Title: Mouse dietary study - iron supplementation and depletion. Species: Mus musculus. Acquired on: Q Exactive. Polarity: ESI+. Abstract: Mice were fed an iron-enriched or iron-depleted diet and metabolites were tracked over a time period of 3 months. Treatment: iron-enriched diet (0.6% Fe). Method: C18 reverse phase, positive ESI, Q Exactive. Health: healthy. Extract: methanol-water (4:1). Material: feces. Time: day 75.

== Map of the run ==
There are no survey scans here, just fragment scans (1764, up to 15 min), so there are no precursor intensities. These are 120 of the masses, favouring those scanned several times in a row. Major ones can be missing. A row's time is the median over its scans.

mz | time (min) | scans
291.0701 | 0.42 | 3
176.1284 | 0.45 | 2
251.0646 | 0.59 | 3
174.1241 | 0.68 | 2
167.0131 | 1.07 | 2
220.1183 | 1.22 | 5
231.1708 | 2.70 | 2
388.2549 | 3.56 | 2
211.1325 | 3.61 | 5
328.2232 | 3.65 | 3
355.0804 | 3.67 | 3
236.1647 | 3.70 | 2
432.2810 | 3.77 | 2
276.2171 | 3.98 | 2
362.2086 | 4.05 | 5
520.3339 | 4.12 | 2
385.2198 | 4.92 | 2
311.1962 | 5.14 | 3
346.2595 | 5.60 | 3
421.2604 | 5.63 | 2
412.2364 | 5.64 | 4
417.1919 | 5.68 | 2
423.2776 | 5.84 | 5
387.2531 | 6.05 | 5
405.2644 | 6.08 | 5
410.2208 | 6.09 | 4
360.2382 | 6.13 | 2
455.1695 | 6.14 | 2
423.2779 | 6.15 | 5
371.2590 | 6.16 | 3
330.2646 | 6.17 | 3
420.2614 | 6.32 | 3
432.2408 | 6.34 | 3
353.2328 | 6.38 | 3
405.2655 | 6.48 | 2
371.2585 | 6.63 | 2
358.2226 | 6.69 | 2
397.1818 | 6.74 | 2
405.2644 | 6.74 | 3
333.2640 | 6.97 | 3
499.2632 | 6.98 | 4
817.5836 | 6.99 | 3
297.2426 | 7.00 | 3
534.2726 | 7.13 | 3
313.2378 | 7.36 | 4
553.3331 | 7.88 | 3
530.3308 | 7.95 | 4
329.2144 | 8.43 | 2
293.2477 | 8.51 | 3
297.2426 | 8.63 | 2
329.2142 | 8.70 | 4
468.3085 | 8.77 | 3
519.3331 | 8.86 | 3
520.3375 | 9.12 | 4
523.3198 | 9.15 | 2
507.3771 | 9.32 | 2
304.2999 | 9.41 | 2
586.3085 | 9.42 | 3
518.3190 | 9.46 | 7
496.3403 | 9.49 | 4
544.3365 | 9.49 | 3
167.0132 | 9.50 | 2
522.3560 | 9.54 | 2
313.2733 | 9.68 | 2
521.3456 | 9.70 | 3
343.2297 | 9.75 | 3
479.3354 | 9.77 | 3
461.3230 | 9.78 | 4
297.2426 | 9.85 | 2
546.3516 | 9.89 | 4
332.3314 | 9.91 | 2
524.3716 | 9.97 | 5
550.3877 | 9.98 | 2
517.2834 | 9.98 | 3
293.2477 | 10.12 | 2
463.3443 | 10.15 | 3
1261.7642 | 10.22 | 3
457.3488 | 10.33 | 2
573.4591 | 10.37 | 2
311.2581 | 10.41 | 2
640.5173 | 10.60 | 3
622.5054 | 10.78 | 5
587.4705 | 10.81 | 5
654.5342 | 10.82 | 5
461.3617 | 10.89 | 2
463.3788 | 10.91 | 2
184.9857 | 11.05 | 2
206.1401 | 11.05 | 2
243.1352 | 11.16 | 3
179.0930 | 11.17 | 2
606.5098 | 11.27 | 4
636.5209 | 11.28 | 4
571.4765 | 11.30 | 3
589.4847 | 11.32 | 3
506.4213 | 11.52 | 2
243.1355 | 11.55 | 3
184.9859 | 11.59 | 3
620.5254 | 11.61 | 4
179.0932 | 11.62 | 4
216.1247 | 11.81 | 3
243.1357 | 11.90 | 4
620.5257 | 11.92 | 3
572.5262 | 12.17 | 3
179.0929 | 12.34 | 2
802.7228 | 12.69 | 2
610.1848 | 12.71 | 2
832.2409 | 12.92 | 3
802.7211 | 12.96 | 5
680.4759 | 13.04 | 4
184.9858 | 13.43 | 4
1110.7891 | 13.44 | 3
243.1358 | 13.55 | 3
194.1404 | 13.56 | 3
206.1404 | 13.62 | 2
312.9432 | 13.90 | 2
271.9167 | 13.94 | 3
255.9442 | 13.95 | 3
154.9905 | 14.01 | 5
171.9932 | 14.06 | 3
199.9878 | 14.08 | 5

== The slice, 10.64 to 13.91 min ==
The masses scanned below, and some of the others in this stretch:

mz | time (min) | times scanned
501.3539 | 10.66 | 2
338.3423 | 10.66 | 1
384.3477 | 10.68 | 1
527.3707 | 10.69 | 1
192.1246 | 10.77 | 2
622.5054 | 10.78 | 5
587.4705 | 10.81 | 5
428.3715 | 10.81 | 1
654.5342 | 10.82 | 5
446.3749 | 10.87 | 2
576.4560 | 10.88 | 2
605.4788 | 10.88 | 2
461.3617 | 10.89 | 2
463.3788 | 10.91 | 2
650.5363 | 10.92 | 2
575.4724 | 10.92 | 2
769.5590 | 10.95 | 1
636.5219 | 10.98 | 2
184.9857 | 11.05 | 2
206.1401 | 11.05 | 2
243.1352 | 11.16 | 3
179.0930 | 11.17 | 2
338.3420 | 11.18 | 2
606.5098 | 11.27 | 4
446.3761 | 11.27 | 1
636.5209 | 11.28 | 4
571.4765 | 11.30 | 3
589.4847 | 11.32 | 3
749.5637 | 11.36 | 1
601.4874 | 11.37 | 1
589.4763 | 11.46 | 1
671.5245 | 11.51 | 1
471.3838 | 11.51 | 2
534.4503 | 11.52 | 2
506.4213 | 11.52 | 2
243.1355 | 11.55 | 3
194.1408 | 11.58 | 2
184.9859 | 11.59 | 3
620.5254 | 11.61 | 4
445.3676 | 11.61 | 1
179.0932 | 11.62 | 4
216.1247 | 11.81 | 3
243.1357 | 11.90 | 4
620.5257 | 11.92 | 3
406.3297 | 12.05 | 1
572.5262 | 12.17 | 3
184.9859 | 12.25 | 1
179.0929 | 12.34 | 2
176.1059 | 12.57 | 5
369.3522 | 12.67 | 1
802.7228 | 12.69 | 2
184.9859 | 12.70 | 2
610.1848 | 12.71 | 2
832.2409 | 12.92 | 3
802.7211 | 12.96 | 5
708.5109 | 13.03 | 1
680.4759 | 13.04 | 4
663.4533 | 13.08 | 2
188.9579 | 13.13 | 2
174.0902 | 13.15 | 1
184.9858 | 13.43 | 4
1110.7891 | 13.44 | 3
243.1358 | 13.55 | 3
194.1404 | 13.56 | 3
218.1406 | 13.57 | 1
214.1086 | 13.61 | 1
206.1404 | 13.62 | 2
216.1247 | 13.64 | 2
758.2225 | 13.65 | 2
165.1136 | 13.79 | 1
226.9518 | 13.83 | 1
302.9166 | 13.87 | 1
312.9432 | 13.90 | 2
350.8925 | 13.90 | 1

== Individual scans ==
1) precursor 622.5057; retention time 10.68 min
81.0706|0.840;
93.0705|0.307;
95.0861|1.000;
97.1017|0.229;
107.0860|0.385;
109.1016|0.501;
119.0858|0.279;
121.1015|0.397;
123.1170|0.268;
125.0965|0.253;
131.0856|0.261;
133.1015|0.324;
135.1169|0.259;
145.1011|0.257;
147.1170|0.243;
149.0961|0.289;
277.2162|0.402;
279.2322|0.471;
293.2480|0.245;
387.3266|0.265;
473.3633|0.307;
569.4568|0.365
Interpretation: Tentative composition C37H68NO6+.
Chance of each structure for C37H64O6 [M+NH4]+:
  CCCCCC1OC1CC=CCCCCCCCC(=O)OCOC(=O)CCCCCCCC=CCC1OC1CCCCC (10%)
  CCCCCCCCCCC(O)C1CCC(C2CCC(C3CCC(CCCCCCCCCC4=CC(C)OC4=O)O3)O2)O1 (4%)
  Chamuvarinin, CCCCCCC1CCCC(C2CCC(C3CCC(C(O)CCCCCCCCCCCCC4=CC(C)OC4=O)O3)O2)O1 (4%)
  CCCCCCCCCCC(O)C1CCC(C2CCC(C(O)CCCCCCCCCC=CCC3=CC(C)OC3=O)O2)O1 (4%)
  CCCCCCCCCCCCC(O)C1CCC(C2CCC(CC=CCCCCCCC(O)CC3=CC(C)OC3=O)O2)O1 (3%)
  not listed (75%)
Peaks:
  81.0706 C6H9+
  93.0705 C7H9+
  95.0861 C7H11+
  97.1017 C7H13+
  107.0860 C8H11+
  109.1016 C8H13+
  119.0858 C9H11+
  121.1015 C9H13+
  123.1170 C9H15+
  125.0965 C8H13O+
  131.0856 C10H11+
  133.1015 C10H13+
  135.1169 C10H15+
  145.1011 C11H13+
  147.1170 C11H15+
  149.0961 C10H13O+
  277.2162 C18H29O2+
  279.2322 C18H31O2+
  293.2480 C19H33O2+
  387.3266 C26H43O2+
  569.4568 C37H61O4+ (loss of 2 H2O + NH3)

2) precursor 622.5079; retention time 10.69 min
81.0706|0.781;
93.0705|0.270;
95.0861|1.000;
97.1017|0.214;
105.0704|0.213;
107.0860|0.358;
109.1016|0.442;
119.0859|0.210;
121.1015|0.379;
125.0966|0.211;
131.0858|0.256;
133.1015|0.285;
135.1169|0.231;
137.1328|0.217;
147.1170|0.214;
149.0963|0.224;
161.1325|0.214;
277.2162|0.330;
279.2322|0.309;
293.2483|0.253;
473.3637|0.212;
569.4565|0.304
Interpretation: Tentative composition C37H68NO6+.
Chance of each structure for C37H64O6 [M+NH4]+:
  CCCCCC1OC1CC=CCCCCCCCC(=O)OCOC(=O)CCCCCCCC=CCC1OC1CCCCC (10%)
  CCCCCCCCCCC(O)C1CCC(C2CCC(C3CCC(CCCCCCCCCC4=CC(C)OC4=O)O3)O2)O1 (4%)
  Chamuvarinin, CCCCCCC1CCCC(C2CCC(C3CCC(C(O)CCCCCCCCCCCCC4=CC(C)OC4=O)O3)O2)O1 (4%)
  CCCCCCCCCCC(O)C1CCC(C2CCC(C(O)CCCCCCCCCC=CCC3=CC(C)OC3=O)O2)O1 (4%)
  CCCCCCCCCCCCC(O)C1CCC(C2CCC(CC=CCCCCCCC(O)CC3=CC(C)OC3=O)O2)O1 (3%)
  not listed (75%)
Peaks:
  81.0706 C6H9+
  93.0705 C7H9+
  95.0861 C7H11+
  97.1017 C7H13+
  105.0704 C8H9+
  107.0860 C8H11+
  109.1016 C8H13+
  119.0859 C9H11+
  121.1015 C9H13+
  125.0966 C8H13O+
  131.0858 C10H11+
  133.1015 C10H13+
  135.1169 C10H15+
  137.1328 C10H17+
  147.1170 C11H15+
  149.0963 C10H13O+
  161.1325 C12H17+
  277.2162 C18H29O2+
  279.2322 C18H31O2+
  293.2483 C19H33O2+
  569.4565 C37H61O4+ (loss of 2 H2O + NH3)

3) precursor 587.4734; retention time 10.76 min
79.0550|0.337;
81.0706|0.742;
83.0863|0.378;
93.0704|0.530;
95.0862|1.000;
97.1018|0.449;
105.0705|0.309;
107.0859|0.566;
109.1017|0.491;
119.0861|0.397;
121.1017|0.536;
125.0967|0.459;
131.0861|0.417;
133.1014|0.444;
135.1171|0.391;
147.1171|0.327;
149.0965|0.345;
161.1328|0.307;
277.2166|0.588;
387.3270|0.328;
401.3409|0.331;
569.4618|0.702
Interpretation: Low-mass fragments fit 161.1328 C12H17+, 147.1171 C11H15+, 135.1171 C10H15+, 133.1014 C10H13+, 131.0861 C10H11+, 125.0967 C8H13O+, 121.1017 C9H13+, 119.0861 C9H11+, 109.1017 C8H13+, 107.0859 C8H11+, 105.0705 C8H9+, 97.1018 C7H13+, 95.0862 C7H11+, 93.0704 C7H9+, 83.0863 C6H11+, 81.0706 C6H9+, 79.0550 C6H7+.

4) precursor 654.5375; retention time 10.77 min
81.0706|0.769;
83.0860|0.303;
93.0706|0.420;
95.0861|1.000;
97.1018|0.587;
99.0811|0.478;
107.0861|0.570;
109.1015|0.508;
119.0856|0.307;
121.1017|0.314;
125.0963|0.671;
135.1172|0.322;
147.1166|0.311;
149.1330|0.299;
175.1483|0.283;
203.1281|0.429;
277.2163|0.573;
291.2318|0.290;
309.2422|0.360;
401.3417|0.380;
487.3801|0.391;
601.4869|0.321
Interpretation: Low-mass fragments fit 149.1330 C11H17+, 135.1172 C10H15+, 121.1017 C9H13+, 119.0856 C9H11+, 109.1015 C8H13+, 107.0861 C8H11+, 99.0811 C6H11O+, 97.1018 C7H13+, 95.0861 C7H11+, 93.0706 C7H9+, 83.0860 C6H11+, 81.0706 C6H9+.

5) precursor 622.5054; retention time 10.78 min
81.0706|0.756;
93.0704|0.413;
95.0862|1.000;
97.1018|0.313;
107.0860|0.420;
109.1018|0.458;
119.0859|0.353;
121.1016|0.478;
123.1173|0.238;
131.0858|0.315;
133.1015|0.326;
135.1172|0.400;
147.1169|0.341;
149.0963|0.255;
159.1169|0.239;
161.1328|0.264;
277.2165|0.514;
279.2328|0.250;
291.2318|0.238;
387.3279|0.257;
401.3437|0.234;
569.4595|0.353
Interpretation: Tentative composition C37H68NO6+. This ion alone may not settle the call.
Peaks:
  81.0706 C6H9+
  93.0704 C7H9+
  95.0862 C7H11+
  97.1018 C7H13+
  107.0860 C8H11+
  109.1018 C8H13+
  119.0859 C9H11+
  121.1016 C9H13+
  123.1173 C9H15+
  131.0858 C10H11+
  133.1015 C10H13+
  135.1172 C10H15+
  147.1169 C11H15+
  149.0963 C10H13O+
  159.1169 C12H15+
  161.1328 C12H17+
  277.2165 C18H29O2+
  279.2328 C18H31O2+
  291.2318 C19H31O2+
  387.3279 C26H43O2+
  401.3437 C27H45O2+
  569.4595 C37H61O4+ (loss of 2 H2O + NH3)

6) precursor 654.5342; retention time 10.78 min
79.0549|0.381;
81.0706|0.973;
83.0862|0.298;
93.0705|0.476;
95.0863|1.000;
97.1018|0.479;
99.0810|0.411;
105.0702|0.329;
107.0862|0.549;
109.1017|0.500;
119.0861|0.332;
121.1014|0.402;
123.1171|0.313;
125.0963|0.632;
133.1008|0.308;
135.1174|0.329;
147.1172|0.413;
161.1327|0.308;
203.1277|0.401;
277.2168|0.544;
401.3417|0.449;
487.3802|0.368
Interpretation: Tentative composition C38H72NO7+. This scan alone may not settle the call.
Peaks:
  79.0549 C6H7+
  81.0706 C6H9+
  83.0862 C6H11+
  93.0705 C7H9+
  95.0863 C7H11+
  97.1018 C7H13+
  99.0810 C6H11O+
  105.0702 C8H9+
  107.0862 C8H11+
  109.1017 C8H13+
  119.0861 C9H11+
  121.1014 C9H13+
  123.1171 C9H15+
  125.0963 C8H13O+
  133.1008 C10H13+
  135.1174 C10H15+
  147.1172 C11H15+
  161.1327 C12H17+
  203.1277 C10H19O4+
  277.2168 C18H29O2+

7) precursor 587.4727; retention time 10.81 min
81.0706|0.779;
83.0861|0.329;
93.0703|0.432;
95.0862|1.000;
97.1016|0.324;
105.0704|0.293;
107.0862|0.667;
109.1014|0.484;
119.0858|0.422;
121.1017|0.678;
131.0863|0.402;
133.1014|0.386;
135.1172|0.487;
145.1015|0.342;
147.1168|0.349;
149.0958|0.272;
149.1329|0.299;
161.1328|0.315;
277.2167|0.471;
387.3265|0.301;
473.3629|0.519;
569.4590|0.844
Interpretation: Low-mass fragments fit 161.1328 C12H17+, 149.1329 C11H17+, 147.1168 C11H15+, 145.1015 C11H13+, 135.1172 C10H15+, 133.1014 C10H13+, 131.0863 C10H11+, 121.1017 C9H13+, 119.0858 C9H11+, 109.1014 C8H13+, 107.0862 C8H11+, 105.0704 C8H9+, 97.1016 C7H13+, 95.0862 C7H11+, 93.0703 C7H9+, 83.0861 C6H11+, 81.0706 C6H9+.

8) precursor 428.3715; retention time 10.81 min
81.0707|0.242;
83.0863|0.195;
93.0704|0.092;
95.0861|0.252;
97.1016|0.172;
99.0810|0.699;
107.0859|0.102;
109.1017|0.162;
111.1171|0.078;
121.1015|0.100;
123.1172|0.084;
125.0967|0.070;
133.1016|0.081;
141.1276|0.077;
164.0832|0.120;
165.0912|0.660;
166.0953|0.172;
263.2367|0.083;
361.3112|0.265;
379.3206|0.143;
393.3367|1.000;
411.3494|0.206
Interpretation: Ion C25H50NO4+, likely [M+NH4]+ of C25H46O4; structure open.
Peaks:
  81.0707 C6H9+
  83.0863 C6H11+
  93.0704 C7H9+
  95.0861 C7H11+
  97.1016 C7H13+
  99.0810 C6H11O+
  107.0859 C8H11+
  109.1017 C8H13+
  111.1171 C8H15+
  121.1015 C9H13+
  123.1172 C9H15+
  125.0967 C8H13O+
  133.1016 C10H13+
  141.1276 C9H17O+
  164.0832 C10H12O2+•
  165.0912 C10H13O2+
  361.3112 C24H41O2+
  379.3206 C24H43O3+
  393.3367 C25H45O3+ (loss of H2O + NH3)
  411.3494 C25H47O4+ (loss of NH3)

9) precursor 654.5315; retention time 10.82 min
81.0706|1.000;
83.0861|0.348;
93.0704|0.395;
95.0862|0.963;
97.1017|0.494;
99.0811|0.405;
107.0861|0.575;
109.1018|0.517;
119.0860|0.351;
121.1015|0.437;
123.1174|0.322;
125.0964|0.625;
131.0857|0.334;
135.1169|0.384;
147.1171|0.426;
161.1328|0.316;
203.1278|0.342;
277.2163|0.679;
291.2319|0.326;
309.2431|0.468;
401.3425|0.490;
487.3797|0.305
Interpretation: Tentative composition C38H72NO7+. This scan alone may not settle the call.
Peaks:
  81.0706 C6H9+
  83.0861 C6H11+
  93.0704 C7H9+
  95.0862 C7H11+
  97.1017 C7H13+
  99.0811 C6H11O+
  107.0861 C8H11+
  109.1018 C8H13+
  119.0860 C9H11+
  121.1015 C9H13+
  123.1174 C9H15+
  125.0964 C8H13O+
  131.0857 C10H11+
  135.1169 C10H15+
  147.1171 C11H15+
  161.1328 C12H17+
  203.1278 C10H19O4+
  277.2163 C18H29O2+
  291.2319 C19H31O2+
  309.2431 C19H33O3+

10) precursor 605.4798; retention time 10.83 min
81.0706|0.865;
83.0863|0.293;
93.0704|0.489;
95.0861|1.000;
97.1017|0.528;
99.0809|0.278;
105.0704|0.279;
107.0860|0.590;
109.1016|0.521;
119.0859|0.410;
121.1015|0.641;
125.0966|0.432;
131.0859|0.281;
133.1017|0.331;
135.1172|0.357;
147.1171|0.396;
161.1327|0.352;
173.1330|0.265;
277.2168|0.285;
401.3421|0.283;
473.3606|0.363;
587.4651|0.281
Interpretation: Tentative composition C37H65O6+. This scan alone may not settle the call.
Peaks:
  81.0706 C6H9+
  83.0863 C6H11+
  93.0704 C7H9+
  95.0861 C7H11+
  97.1017 C7H13+
  99.0809 C6H11O+
  105.0704 C8H9+
  107.0860 C8H11+
  109.1016 C8H13+
  119.0859 C9H11+
  121.1015 C9H13+
  125.0966 C8H13O+
  131.0859 C10H11+
  133.1017 C10H13+
  135.1172 C10H15+
  147.1171 C11H15+
  161.1327 C12H17+
  173.1330 C13H17+
  277.2168 C18H29O2+
  401.3421 C27H45O2+

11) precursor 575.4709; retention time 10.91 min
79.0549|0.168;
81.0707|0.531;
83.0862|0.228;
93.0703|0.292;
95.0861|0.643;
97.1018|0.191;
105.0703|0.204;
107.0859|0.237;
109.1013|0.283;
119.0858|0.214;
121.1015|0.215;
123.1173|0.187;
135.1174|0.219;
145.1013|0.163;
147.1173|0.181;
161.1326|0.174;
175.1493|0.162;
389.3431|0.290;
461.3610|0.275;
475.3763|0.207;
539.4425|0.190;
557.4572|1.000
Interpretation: Low-mass fragments fit 161.1326 C12H17+, 147.1173 C11H15+, 145.1013 C11H13+, 135.1174 C10H15+, 123.1173 C9H15+, 121.1015 C9H13+, 119.0858 C9H11+, 109.1013 C8H13+, 107.0859 C8H11+, 105.0703 C8H9+, 97.1018 C7H13+, 95.0861 C7H11+, 93.0703 C7H9+, 83.0862 C6H11+, 81.0707 C6H9+, 79.0549 C6H7+.

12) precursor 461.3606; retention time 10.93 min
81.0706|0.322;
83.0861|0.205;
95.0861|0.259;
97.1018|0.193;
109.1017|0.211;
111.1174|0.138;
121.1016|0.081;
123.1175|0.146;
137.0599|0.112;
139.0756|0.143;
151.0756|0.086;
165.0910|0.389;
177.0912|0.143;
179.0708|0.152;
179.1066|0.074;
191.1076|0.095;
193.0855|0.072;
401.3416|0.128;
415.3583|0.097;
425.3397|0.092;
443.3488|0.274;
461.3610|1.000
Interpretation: Neutral losses: 2 H2O to 425.3397, C2H4O2 to 401.3416. Low-mass fragments fit 123.1175 C9H15+, 121.1016 C9H13+, 111.1174 C8H15+, 109.1017 C8H13+, 97.1018 C7H13+, 95.0861 C7H11+, 83.0861 C6H11+, 81.0706 C6H9+. Ranked ion formulas (unconfirmed): C24H49N2O6+ 0.16.

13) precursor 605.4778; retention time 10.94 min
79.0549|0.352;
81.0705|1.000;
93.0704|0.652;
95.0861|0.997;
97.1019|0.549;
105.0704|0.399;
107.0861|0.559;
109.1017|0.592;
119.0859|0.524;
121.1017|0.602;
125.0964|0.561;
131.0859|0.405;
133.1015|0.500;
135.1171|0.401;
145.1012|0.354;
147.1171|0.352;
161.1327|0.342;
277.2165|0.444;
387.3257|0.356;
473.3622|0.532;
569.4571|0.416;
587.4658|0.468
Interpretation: Tentative composition C37H65O6+.
Peaks:
  79.0549 C6H7+
  81.0705 C6H9+
  93.0704 C7H9+
  95.0861 C7H11+
  97.1019 C7H13+
  105.0704 C8H9+
  107.0861 C8H11+
  109.1017 C8H13+
  119.0859 C9H11+
  121.1017 C9H13+
  125.0964 C8H13O+
  131.0859 C10H11+
  133.1015 C10H13+
  135.1171 C10H15+
  145.1012 C11H13+
  147.1171 C11H15+
  161.1327 C12H17+
  277.2165 C18H29O2+
  387.3257 C26H43O2+
  569.4571 C37H61O4+ (loss of 2 H2O)

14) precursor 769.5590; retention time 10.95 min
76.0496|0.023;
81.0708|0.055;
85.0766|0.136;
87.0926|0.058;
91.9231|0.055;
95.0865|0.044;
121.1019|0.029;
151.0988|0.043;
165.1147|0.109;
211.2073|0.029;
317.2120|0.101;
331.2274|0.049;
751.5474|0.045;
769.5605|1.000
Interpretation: Low-mass fragments fit 121.1019 C9H13+, 95.0865 C7H11+, 87.0926 C4H11N2+, 85.0766 C4H9N2+, 81.0708 C6H9+.

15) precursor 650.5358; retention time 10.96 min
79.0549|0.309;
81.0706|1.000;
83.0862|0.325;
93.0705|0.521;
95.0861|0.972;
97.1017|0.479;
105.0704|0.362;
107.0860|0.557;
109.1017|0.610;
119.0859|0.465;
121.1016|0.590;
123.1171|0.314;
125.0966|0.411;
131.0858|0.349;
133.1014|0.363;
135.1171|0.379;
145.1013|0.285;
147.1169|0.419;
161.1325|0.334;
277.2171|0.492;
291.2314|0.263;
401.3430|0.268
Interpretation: Tentative composition C39H72NO6+. This ion alone may not settle the call.
Peaks:
  79.0549 C6H7+
  81.0706 C6H9+
  83.0862 C6H11+
  93.0705 C7H9+
  95.0861 C7H11+
  97.1017 C7H13+
  105.0704 C8H9+
  107.0860 C8H11+
  109.1017 C8H13+
  119.0859 C9H11+
  121.1016 C9H13+
  123.1171 C9H15+
  125.0966 C8H13O+
  131.0858 C10H11+
  133.1014 C10H13+
  135.1171 C10H15+
  145.1013 C11H13+
  147.1169 C11H15+
  161.1325 C12H17+
  277.2171 C18H29O2+
  401.3430 C27H45O2+

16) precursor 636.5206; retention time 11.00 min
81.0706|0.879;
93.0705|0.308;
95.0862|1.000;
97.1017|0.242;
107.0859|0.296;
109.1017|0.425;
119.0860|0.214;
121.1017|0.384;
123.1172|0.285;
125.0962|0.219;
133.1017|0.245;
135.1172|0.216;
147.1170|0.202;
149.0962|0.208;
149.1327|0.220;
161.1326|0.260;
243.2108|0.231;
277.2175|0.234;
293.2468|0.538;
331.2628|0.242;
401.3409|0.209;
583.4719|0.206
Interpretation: Tentative composition C38H70NO6+. This ion alone may not settle the call.
Peaks:
  81.0706 C6H9+
  93.0705 C7H9+
  95.0862 C7H11+
  97.1017 C7H13+
  107.0859 C8H11+
  109.1017 C8H13+
  119.0860 C9H11+
  121.1017 C9H13+
  123.1172 C9H15+
  125.0962 C8H13O+
  133.1017 C10H13+
  135.1172 C10H15+
  147.1170 C11H15+
  149.0962 C10H13O+
  149.1327 C11H17+
  161.1326 C12H17+
  243.2108 C18H27+
  277.2175 C18H29O2+
  583.4719 C38H63O4+ (loss of 2 H2O + NH3)

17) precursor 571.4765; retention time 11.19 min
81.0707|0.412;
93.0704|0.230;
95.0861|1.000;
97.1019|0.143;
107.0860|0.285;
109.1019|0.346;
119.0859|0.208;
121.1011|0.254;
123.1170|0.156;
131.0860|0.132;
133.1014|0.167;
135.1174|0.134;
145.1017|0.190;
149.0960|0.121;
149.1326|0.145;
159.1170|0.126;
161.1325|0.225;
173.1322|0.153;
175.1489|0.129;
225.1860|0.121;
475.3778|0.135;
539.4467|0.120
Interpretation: Low-mass fragments fit 161.1325 C12H17+, 159.1170 C12H15+, 149.1326 C11H17+, 145.1017 C11H13+, 135.1174 C10H15+, 133.1014 C10H13+, 131.0860 C10H11+, 123.1170 C9H15+, 121.1011 C9H13+, 119.0859 C9H11+, 109.1019 C8H13+, 107.0860 C8H11+, 97.1019 C7H13+, 95.0861 C7H11+, 93.0704 C7H9+, 81.0707 C6H9+. Ranked ion formulas (unconfirmed): C34H67O4S+ 0.16.

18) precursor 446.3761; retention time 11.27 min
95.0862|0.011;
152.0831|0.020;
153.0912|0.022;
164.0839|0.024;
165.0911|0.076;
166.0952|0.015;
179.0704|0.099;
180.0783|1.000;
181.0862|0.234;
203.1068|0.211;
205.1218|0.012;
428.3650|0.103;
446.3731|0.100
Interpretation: Ranked ion formulas (unconfirmed): C25H53NO3P+ 0.30; C27H48N3O2+ 0.12.

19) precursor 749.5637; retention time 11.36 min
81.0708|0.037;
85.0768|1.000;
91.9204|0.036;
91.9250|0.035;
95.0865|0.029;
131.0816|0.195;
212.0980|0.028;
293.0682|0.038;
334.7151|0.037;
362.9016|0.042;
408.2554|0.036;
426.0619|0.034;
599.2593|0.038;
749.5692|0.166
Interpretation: Low-mass fragments fit 131.0816 C5H11N2O2+, 85.0768 C4H9N2+.

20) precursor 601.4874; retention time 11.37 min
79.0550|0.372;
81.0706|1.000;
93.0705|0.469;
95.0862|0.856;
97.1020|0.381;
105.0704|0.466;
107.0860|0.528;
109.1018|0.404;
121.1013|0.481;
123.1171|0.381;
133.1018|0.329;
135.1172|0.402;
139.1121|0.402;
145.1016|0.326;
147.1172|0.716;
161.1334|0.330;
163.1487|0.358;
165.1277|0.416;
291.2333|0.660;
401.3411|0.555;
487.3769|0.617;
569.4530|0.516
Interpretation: Low-mass fragments fit 163.1487 C12H19+, 161.1334 C12H17+, 147.1172 C11H15+, 145.1016 C11H13+, 135.1172 C10H15+, 133.1018 C10H13+, 123.1171 C9H15+, 121.1013 C9H13+, 109.1018 C8H13+, 107.0860 C8H11+, 105.0704 C8H9+, 97.1020 C7H13+, 95.0862 C7H11+, 93.0705 C7H9+, 81.0706 C6H9+, 79.0550 C6H7+.

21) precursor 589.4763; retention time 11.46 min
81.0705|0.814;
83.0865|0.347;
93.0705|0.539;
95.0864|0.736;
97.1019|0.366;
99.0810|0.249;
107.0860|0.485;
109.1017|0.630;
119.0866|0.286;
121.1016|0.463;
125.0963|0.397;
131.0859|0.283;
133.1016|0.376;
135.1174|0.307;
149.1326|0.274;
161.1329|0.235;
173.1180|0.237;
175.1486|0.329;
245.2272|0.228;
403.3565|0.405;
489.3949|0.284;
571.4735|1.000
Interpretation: Low-mass fragments fit 173.1180 C9H17O3+, 161.1329 C12H17+, 149.1326 C11H17+, 135.1174 C10H15+, 133.1016 C10H13+, 131.0859 C10H11+, 121.1016 C9H13+, 119.0866 C9H11+, 109.1017 C8H13+, 107.0860 C8H11+, 99.0810 C6H11O+, 97.1019 C7H13+, 95.0864 C7H11+, 93.0705 C7H9+, 83.0865 C6H11+, 81.0705 C6H9+.

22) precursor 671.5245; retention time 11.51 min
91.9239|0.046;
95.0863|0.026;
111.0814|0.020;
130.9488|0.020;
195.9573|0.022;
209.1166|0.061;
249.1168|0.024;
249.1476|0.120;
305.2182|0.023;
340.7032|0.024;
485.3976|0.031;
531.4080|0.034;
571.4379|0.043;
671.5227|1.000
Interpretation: Low-mass fragments fit 111.0814 C7H11O+, 95.0863 C7H11+.

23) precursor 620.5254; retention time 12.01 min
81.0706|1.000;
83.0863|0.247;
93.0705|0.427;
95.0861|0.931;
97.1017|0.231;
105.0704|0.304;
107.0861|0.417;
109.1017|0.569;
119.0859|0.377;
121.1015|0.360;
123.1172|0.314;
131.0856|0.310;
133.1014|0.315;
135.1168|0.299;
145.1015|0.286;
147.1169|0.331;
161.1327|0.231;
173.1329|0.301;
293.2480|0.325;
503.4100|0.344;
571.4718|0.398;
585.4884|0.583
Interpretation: Tentative composition C38H70NO5+.
Peaks:
  81.0706 C6H9+
  83.0863 C6H11+
  93.0705 C7H9+
  95.0861 C7H11+
  97.1017 C7H13+
  105.0704 C8H9+
  107.0861 C8H11+
  109.1017 C8H13+
  119.0859 C9H11+
  121.1015 C9H13+
  123.1172 C9H15+
  131.0856 C10H11+
  133.1014 C10H13+
  135.1168 C10H15+
  145.1015 C11H13+
  147.1169 C11H15+
  161.1327 C12H17+
  173.1329 C13H17+
  293.2480 C19H33O2+
  503.4100 C32H55O4+
  571.4718 C37H63O4+
  585.4884 C38H65O4+ (loss of H2O + NH3)

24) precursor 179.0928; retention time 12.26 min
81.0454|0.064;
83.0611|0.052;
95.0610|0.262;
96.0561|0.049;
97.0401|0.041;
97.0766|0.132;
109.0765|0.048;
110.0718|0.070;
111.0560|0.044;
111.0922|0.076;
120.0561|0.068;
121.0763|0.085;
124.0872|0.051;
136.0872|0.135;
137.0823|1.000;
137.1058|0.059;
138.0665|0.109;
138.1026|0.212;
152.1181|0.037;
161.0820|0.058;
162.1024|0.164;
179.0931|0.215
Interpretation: The ion is C8H11N4O+.
Peaks:
  81.0454 C4H5N2+ (loss of C4H6N2O)
  83.0611 C4H7N2+ (loss of C4H4N2O)
  95.0610 C5H7N2+ (loss of C3H4N2O)
  96.0561 C4H6N3+ (loss of C4H5NO)
  97.0401 C4H5N2O+ (loss of C4H6N2)
  97.0766 C5H9N2+ (loss of C3H2N2O)
  109.0765 C6H9N2+ (loss of C2H2N2O)
  110.0718 C5H8N3+ (loss of C3H3NO)
  111.0560 C5H7N2O+ (loss of C3H4N2)
  111.0922 C6H11N2+ (loss of C2N2O)
  120.0561 C6H6N3+ (loss of C2H5NO)
  121.0763 C7H9N2+ (loss of CH2N2O)
  124.0872 C6H10N3+ (loss of C2HNO)
  136.0872 C7H10N3+ (loss of HNCO)
  137.0823 C6H9N4+ (loss of C2H2O)
  138.0665 C6H8N3O+ (loss of C2H3N)
  161.0820 C8H9N4+ (loss of H2O)
  179.0931 precursor

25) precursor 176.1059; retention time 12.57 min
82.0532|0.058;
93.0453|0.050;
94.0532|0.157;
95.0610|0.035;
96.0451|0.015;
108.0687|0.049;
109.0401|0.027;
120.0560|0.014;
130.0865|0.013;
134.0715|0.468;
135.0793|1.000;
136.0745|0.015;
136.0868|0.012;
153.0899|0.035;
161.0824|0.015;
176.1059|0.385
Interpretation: Low-mass fragments fit 134.0715 C7H8N3+.

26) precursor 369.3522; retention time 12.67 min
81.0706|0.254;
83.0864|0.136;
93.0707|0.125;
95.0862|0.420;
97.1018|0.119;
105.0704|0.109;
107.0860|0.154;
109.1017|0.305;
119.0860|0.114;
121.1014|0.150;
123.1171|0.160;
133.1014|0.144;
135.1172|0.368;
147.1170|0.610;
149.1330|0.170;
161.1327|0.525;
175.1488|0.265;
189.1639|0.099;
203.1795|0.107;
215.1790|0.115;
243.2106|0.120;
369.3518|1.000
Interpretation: The ion is C27H45+.
Peaks:
  81.0706 C6H9+
  83.0864 C6H11+
  93.0707 C7H9+
  95.0862 C7H11+
  97.1018 C7H13+
  105.0704 C8H9+
  107.0860 C8H11+
  109.1017 C8H13+
  119.0860 C9H11+
  121.1014 C9H13+
  123.1171 C9H15+
  133.1014 C10H13+
  135.1172 C10H15+
  147.1170 C11H15+
  149.1330 C11H17+
  161.1327 C12H17+
  175.1488 C13H19+
  189.1639 C14H21+
  203.1795 C15H23+
  243.2106 C18H27+
  369.3518 precursor

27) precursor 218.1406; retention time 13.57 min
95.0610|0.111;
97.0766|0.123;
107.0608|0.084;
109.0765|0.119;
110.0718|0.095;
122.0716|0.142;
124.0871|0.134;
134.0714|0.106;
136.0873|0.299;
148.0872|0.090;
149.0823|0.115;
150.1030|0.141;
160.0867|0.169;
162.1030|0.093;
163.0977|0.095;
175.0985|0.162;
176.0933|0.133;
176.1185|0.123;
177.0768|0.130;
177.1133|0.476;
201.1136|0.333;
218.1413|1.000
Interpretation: The ion is C11H16N5+. This ion alone may not settle the call.
Peaks:
  95.0610 C5H7N2+
  97.0766 C5H9N2+
  107.0608 C6H7N2+
  109.0765 C6H9N2+
  110.0718 C5H8N3+
  122.0716 C6H8N3+ (loss of C5H8N2)
  124.0871 C6H10N3+ (loss of C5H6N2)
  134.0714 C7H8N3+ (loss of C4H8N2)
  136.0873 C7H10N3+ (loss of C4H6N2)
  148.0872 C8H10N3+ (loss of C3H6N2)
  149.0823 C7H9N4+ (loss of C4H7N)
  150.1030 C8H12N3+ (loss of C3H4N2)
  160.0867 C9H10N3+ (loss of C2H6N2)
  162.1030 C9H12N3+ (loss of C2H4N2)
  163.0977 C8H11N4+ (loss of C3H5N)
  175.0985 C9H11N4+ (loss of C2H5N)
  176.0933 C8H10N5+ (loss of C3H6)
  176.1185 C10H14N3+ (loss of CH2N2)
  201.1136 C11H13N4+ (loss of NH3)
  218.1413 precursor

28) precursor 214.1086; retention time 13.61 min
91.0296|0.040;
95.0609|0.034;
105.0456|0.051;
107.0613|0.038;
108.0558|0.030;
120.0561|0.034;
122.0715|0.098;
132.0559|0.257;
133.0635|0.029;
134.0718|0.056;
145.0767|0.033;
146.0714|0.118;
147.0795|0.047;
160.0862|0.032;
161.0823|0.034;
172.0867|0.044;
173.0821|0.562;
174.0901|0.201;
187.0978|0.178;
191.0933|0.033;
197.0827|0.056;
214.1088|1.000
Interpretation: The ion is C11H12N5+.
Peaks:
  91.0296 C5H3N2+
  95.0609 C5H7N2+
  105.0456 C6H5N2+
  107.0613 C6H7N2+
  108.0558 C5H6N3+
  120.0561 C6H6N3+ (loss of C5H6N2)
  122.0715 C6H8N3+ (loss of C5H4N2)
  132.0559 C7H6N3+ (loss of C4H6N2)
  134.0718 C7H8N3+ (loss of C4H4N2)
  145.0767 C9H9N2+ (loss of C2H3N3)
  146.0714 C8H8N3+ (loss of C3H4N2)
  161.0823 C8H9N4+ (loss of C3H3N)
  172.0867 C10H10N3+ (loss of CH2N2)
  173.0821 C9H9N4+ (loss of C2H3N)
  174.0901 C9H10N4+•
  187.0978 C10H11N4+ (loss of HCN)
  197.0827 C11H9N4+ (loss of NH3)
  214.1088 precursor

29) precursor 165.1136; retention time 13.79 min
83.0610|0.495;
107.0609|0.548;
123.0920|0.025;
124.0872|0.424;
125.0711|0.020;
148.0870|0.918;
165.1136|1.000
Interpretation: The ion is C8H13N4+.
Peaks:
  83.0610 C4H7N2+ (loss of C4H6N2)
  107.0609 C6H7N2+ (loss of C2H6N2)
  124.0872 C6H10N3+ (loss of C2H3N)
  148.0870 C8H10N3+ (loss of NH3)
  165.1136 precursor

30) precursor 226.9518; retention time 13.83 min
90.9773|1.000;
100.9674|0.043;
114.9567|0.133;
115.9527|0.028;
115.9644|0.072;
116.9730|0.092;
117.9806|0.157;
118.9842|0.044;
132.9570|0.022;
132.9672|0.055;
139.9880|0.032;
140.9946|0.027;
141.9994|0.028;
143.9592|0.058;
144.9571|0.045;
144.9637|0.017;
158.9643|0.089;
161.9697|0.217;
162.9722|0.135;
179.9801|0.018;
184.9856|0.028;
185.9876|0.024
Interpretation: Likely salt cluster ion.

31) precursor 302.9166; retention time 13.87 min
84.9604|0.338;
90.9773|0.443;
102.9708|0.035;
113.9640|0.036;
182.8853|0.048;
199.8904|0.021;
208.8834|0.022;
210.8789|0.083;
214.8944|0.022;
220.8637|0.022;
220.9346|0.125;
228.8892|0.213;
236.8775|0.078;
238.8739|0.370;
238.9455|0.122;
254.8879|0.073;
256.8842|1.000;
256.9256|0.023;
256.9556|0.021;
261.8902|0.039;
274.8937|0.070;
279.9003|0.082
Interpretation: Likely inorganic or metal-containing ion.

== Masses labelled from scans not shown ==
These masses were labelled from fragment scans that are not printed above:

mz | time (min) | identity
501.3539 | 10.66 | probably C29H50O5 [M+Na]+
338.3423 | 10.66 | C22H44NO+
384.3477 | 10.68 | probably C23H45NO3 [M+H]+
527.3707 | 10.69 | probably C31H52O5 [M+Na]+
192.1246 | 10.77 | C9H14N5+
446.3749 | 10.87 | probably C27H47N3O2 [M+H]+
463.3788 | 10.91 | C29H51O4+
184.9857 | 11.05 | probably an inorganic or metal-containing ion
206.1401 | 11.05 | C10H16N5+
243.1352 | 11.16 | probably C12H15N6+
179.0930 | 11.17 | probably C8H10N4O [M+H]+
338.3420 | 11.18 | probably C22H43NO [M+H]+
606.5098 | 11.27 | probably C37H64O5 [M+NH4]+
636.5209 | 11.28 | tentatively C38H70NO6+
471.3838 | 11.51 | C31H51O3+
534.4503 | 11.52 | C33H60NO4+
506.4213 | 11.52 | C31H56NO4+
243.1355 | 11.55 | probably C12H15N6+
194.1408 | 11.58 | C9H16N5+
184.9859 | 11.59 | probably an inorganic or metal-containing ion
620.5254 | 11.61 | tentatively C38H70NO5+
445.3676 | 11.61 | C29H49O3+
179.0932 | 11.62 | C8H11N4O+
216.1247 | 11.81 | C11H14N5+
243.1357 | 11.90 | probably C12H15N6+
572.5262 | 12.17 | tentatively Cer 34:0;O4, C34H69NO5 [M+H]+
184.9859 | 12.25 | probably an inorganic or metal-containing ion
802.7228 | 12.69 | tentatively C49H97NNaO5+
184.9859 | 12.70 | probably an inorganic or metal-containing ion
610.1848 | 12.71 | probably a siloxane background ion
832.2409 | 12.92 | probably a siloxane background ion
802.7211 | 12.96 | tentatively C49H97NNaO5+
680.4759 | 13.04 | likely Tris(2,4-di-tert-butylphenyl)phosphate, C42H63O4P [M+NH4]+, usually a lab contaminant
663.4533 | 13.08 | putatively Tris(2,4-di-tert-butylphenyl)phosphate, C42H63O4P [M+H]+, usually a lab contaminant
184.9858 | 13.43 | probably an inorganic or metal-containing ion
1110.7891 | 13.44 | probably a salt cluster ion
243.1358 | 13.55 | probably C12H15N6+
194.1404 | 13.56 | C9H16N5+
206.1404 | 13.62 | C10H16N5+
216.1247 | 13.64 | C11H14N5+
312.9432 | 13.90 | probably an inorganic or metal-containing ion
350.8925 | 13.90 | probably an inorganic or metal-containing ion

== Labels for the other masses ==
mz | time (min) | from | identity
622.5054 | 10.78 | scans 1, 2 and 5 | tentatively C37H68NO6+
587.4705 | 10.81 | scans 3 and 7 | not assigned
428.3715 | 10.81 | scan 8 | probably C25H46O4 [M+NH4]+
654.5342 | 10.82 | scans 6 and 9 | tentatively C38H72NO7+
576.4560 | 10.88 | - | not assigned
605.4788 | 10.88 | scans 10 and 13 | tentatively C37H65O6+
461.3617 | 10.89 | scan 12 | not assigned
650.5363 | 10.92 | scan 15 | tentatively C39H72NO6+
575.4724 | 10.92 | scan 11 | not assigned
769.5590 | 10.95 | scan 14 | not assigned
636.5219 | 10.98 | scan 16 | tentatively C38H70NO6+
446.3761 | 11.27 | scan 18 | not assigned
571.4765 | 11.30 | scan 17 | not assigned
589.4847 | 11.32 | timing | probably [M+H]+ of the molecule that gives 606.5098 (C37H64O5)
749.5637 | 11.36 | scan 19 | not assigned
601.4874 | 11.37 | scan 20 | not assigned
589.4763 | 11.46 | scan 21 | not assigned
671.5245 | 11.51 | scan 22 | not assigned
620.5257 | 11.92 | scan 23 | tentatively C38H70NO5+
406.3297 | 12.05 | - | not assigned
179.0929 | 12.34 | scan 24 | C8H11N4O+
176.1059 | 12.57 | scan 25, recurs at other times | not assigned (perhaps background, or a peak's tail)
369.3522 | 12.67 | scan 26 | C27H45+
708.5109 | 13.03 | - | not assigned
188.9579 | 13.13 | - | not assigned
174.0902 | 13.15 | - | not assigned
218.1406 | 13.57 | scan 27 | probably C11H16N5+
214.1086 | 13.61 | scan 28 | C11H12N5+
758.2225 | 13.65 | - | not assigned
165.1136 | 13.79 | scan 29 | C8H13N4+
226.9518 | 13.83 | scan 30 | probably a salt cluster ion
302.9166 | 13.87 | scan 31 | probably an inorganic or metal-containing ion

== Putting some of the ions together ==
- At 11.27 min, 2 masses probably come from one molecule, C37H64O5: 606.5098 [M+NH4]+ and 589.4847 [M+H]+.